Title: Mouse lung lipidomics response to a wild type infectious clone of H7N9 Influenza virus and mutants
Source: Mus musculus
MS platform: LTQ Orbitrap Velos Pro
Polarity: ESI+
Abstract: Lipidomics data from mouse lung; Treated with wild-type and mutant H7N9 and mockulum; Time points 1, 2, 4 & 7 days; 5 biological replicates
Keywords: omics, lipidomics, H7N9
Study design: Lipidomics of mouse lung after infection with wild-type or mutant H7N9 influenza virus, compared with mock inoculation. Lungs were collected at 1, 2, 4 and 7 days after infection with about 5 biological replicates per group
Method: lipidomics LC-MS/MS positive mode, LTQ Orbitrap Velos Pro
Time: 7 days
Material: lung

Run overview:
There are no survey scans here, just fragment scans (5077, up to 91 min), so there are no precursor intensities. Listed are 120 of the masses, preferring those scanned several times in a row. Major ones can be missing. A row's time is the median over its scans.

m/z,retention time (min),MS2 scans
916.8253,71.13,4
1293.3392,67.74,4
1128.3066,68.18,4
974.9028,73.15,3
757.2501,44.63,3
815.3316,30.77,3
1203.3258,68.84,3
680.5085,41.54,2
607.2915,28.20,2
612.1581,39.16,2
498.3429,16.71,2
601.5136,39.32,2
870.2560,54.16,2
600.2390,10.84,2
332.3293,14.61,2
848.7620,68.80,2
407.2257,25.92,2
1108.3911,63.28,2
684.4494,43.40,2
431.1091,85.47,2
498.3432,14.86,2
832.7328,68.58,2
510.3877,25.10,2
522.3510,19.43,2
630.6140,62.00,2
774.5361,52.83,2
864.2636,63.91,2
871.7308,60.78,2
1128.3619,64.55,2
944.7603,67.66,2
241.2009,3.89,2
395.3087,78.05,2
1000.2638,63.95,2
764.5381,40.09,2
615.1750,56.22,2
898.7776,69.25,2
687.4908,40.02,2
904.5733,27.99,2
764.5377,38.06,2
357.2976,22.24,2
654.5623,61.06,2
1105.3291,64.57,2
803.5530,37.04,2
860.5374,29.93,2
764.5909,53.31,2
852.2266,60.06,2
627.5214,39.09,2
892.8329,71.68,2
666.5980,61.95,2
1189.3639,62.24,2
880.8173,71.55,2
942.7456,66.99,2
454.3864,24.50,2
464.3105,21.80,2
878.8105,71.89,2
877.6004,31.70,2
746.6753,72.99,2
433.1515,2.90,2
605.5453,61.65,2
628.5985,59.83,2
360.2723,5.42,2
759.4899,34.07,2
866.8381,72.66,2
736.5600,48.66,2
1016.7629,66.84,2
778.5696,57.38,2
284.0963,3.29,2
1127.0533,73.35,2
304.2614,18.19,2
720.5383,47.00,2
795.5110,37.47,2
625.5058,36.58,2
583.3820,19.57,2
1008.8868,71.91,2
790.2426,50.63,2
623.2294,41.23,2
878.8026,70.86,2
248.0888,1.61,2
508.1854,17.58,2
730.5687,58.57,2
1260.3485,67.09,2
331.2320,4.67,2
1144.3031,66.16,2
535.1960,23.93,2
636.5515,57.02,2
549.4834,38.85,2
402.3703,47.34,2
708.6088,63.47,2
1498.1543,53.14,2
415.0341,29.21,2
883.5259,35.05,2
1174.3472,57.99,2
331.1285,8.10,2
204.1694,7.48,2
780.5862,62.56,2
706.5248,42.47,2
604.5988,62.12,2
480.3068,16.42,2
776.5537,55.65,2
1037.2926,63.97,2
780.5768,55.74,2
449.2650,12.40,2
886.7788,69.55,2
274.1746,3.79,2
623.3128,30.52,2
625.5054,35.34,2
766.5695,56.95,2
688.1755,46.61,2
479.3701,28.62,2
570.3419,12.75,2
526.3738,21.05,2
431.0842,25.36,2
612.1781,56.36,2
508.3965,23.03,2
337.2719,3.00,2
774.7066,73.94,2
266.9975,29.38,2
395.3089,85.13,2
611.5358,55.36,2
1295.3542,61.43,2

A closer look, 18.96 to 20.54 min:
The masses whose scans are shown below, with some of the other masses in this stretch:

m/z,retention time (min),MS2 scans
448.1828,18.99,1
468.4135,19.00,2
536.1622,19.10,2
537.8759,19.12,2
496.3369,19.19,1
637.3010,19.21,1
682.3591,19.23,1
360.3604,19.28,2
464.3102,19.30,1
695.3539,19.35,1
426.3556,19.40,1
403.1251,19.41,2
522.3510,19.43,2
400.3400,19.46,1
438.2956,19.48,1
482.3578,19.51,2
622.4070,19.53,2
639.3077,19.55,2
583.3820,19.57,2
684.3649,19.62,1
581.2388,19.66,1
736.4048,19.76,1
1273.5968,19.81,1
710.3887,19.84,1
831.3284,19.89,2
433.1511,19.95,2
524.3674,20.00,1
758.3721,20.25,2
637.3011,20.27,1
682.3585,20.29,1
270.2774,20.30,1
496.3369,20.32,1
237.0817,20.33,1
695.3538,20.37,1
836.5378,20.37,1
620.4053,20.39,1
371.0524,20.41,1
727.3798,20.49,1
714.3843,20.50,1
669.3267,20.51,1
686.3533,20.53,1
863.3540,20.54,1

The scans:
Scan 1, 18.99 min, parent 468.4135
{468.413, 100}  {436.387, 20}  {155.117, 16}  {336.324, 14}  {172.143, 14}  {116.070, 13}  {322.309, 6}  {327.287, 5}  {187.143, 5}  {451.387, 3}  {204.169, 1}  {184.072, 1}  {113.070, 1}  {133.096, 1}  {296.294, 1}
Ion C27H54N3O3+; neutral C27H53N3O3, RDBE 3; structure open.
Peak assignments: 116.070 = C5H10NO2+; 155.117 = C8H15N2O+; 172.143 = C8H18N3O+; 187.143 = C9H19N2O2+; 204.169 = C9H22N3O2+; 322.309 = C21H40NO+; 327.287 = C20H39O3+; 336.324 = C22H42NO+; 436.387 = C26H50N3O2+ (CH4O lost); 451.387 = C27H51N2O3+ (NH3 lost); 468.413 = C27H54N3O3+ precursor

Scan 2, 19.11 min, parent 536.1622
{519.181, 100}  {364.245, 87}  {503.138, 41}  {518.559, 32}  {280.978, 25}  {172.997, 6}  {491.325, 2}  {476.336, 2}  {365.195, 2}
Likely siloxane background ion. A better scan would help confirm this.

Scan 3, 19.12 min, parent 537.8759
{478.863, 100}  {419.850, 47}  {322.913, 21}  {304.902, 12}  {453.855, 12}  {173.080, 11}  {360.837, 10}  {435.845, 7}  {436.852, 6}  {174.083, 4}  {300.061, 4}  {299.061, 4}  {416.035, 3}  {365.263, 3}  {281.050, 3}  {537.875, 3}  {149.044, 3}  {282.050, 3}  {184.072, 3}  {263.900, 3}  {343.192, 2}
Likely inorganic or metal-containing ion.

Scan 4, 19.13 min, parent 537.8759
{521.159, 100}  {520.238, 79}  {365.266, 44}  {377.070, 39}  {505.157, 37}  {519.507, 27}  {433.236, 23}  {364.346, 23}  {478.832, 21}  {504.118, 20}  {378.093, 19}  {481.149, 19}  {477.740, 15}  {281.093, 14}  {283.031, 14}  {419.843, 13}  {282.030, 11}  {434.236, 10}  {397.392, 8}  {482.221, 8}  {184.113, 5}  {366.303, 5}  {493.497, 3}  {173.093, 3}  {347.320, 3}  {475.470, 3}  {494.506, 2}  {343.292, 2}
Likely inorganic or metal-containing ion. A better scan would help confirm this.

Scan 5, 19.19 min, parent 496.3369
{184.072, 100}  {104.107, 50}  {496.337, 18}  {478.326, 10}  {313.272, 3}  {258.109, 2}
LPC 16:0, C24H50NO7P, [M+H]+; lysophosphatidylcholine by its class-specific fragments. The spectrum gives chain length, not branching or attachment site.
Peak assignments: 104.107 = C5H14NO+; 184.072 = C5H15NO4P+; 478.326 = C24H49NO6P+ (H2O lost); 496.337 = C24H51NO7P+ precursor

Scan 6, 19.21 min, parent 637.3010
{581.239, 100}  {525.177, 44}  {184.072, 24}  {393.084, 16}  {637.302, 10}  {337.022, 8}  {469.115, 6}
Tentative formulas, best first: C29H49O15+ 0.69. If right, neutral C29H48O15, [M+H]+. If C29H49O15+: peaks explained: 581.239 C25H41O15+, 525.177 C21H33O15+, 469.115 C17H25O15+, 393.084 C11H21O15+. Mass differences fit C4H8 to 581.239.

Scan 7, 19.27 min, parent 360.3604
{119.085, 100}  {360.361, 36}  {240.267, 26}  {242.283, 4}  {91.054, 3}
Composition C25H46N+; not identified further. Class: Benzene and substituted derivatives.
Peak assignments: 119.085 = C9H11+; 240.267 = C16H34N+; 360.361 = C25H46N+ precursor

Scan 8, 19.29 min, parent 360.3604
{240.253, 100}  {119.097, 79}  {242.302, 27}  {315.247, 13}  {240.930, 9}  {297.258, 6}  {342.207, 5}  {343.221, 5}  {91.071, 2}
Composition C25H46N+; not identified further. A better scan would help confirm this. Some main peaks are unassigned, so the spectrum may be mixed.

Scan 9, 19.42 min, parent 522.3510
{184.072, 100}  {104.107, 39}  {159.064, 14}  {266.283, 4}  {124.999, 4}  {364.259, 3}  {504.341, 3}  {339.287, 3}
lysophosphatidylcholine; LPC 18:1; C26H52NO7P; [M+H]+. The chain is known only by its carbons and double bonds.
Peak assignments: 104.107 = C5H14NO+; 159.064 = C7H11O4+; 184.072 = C5H15NO4P+; 266.283 = C18H36N+

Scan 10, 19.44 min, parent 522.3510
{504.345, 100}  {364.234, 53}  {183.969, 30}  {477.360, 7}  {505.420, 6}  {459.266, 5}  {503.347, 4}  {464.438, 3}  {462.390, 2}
Ion formula probably C26H53NO7P+.

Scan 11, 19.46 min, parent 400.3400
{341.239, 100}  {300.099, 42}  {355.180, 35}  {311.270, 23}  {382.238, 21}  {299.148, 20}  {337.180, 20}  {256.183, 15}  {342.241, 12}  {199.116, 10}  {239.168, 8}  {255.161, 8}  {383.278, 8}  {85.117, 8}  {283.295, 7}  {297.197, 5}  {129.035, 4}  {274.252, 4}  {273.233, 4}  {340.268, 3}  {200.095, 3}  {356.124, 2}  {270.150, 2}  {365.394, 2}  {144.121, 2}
Ion formula probably C23H46NO4+. Some main peaks are unassigned, so the spectrum may be mixed.

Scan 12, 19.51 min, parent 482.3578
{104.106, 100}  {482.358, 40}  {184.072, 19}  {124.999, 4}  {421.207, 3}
Probably LPC O-16:0, C24H52NO6P, as [M+H]+.
Peak assignments: 104.106 = C5H14NO+; 184.072 = C5H15NO4P+; 482.358 = C24H53NO6P+ precursor

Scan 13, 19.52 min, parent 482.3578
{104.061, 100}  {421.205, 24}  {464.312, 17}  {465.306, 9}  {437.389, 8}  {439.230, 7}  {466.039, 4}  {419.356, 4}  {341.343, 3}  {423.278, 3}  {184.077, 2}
Probably LPC O-16:0, C24H52NO6P, as [M+H]+. A better scan would help confirm this.

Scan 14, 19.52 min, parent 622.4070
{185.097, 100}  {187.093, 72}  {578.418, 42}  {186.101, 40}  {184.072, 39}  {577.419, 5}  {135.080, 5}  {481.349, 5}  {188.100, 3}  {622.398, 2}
Mass differences fit CO2 to 578.418. Small ions: 135.080 C9H11O+.

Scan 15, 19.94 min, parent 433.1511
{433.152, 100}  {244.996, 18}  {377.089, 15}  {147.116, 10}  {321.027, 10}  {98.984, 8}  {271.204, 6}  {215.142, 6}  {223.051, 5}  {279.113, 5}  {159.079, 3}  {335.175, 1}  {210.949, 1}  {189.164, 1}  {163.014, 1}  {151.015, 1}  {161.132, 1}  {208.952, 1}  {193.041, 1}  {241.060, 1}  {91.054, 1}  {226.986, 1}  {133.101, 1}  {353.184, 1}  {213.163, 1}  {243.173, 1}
Tentative formulas, best first: C24H27NaO4P+ 0.14. Mass differences fit C4H8 to 377.089. Small ions: 161.132 C12H17+, 147.116 C11H15+.

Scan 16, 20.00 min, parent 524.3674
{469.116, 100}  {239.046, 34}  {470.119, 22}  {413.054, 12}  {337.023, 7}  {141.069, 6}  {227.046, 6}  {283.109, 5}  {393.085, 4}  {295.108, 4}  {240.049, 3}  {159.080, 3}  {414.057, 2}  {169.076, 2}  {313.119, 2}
Composition C26H55NO7P+; not identified further. Some main peaks are unassigned, so the spectrum may be mixed.

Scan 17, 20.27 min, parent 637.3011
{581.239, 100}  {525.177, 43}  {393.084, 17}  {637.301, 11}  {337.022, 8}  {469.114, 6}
Tentative formulas, best first: C27H50NaO15+ 0.44. Mass differences fit C4H8 to 581.239.

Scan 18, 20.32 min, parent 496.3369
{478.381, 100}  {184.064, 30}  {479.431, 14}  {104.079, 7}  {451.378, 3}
Ion formula probably C24H51NO7P+. A better scan would help confirm this. Some main peaks are unassigned, so the spectrum may be mixed.

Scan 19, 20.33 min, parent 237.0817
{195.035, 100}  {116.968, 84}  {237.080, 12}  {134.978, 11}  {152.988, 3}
Likely inorganic or metal-containing ion.

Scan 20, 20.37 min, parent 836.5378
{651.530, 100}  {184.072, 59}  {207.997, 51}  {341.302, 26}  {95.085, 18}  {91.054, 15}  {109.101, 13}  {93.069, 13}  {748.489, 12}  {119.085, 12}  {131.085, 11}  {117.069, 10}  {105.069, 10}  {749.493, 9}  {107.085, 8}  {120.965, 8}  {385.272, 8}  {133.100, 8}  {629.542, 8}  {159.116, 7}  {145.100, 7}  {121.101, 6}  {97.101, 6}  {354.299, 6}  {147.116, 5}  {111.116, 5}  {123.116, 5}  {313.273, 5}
phosphatidylserine; PS 40:6; C46H78NO10P; [M+H]+. Only the total of carbons and double bonds is known.
Peak assignments: 91.054 = C7H7+; 93.069 = C7H9+; 95.085 = C7H11+; 97.101 = C7H13+; 105.069 = C8H9+; 107.085 = C8H11+; 109.101 = C8H13+; 111.116 = C8H15+; 117.069 = C9H9+; 119.085 = C9H11+; 121.101 = C9H13+; 123.116 = C9H15+; 131.085 = C10H11+; 133.100 = C10H13+; 145.100 = C11H13+; 147.116 = C11H15+; 159.116 = C12H15+; 313.273 = C19H37O3+; 341.302 = C21H41O3+; 354.299 = C21H40NO3+; 385.272 = C25H37O3+; 748.489 = C42H71NO8P+ (C4H8O2 lost)

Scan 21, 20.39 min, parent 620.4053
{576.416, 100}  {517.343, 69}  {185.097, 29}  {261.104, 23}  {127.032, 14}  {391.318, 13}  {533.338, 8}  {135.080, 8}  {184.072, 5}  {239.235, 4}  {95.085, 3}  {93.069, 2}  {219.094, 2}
Mass differences fit CO2 to 576.416. Small ions: 135.080 C9H11O+.

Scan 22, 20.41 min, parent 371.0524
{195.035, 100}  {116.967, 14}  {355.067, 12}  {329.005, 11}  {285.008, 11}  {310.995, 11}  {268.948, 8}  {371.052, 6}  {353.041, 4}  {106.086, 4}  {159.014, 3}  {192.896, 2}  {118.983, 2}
Likely metal adduct ion. A better scan would help confirm this.

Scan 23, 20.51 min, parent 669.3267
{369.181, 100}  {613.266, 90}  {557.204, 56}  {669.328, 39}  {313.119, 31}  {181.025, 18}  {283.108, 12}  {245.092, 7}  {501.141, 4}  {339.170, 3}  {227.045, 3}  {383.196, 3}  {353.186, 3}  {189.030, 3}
Tentative formulas, best first: C41H46N2NaO5+ 0.13. Mass differences fit C4H8 to 613.266.

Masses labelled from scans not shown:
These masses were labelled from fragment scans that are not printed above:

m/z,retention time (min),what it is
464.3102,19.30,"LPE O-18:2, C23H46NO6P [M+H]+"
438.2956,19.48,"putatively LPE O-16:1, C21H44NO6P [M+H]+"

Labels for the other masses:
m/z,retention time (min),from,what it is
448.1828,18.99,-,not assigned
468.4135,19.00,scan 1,C27H54N3O3+
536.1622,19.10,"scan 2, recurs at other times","probably a siloxane background ion (perhaps background, or a peak's tail)"
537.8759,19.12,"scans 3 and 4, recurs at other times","probably an inorganic or metal-containing ion (perhaps background, or a peak's tail)"
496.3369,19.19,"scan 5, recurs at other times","LPC 16:0, C24H50NO7P [M+H]+ (perhaps background, or a peak's tail)"
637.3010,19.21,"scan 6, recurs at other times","not assigned (perhaps background, or a peak's tail)"
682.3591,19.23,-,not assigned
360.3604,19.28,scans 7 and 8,C25H46N+
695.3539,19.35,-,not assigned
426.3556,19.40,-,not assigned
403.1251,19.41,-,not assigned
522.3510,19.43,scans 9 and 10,"LPC 18:1, C26H52NO7P [M+H]+"
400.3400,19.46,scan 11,tentatively C23H46NO4+ (the spectrum may be mixed)
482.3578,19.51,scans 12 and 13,"likely LPC O-16:0, C24H52NO6P [M+H]+"
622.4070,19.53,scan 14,not assigned
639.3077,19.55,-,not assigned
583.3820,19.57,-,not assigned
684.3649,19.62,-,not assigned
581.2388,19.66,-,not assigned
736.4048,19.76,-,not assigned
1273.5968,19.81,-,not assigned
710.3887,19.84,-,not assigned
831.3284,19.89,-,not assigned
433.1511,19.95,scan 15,not assigned
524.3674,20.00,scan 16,probably C26H55NO7P+ (the spectrum may be mixed)
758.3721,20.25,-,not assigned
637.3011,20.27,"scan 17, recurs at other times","not assigned (perhaps background, or a peak's tail)"
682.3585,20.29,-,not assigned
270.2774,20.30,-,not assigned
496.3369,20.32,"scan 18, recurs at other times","tentatively C24H51NO7P+ (the spectrum may be mixed) (perhaps background, or a peak's tail)"
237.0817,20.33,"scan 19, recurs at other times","probably an inorganic or metal-containing ion (perhaps background, or a peak's tail)"
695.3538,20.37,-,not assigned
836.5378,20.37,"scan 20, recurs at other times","PS 40:6, C46H78NO10P [M+H]+ (perhaps background, or a peak's tail)"
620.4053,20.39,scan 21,not assigned
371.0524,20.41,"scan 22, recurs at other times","probably a metal adduct ion (perhaps background, or a peak's tail)"
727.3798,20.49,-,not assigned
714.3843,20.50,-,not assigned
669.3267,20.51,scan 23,not assigned
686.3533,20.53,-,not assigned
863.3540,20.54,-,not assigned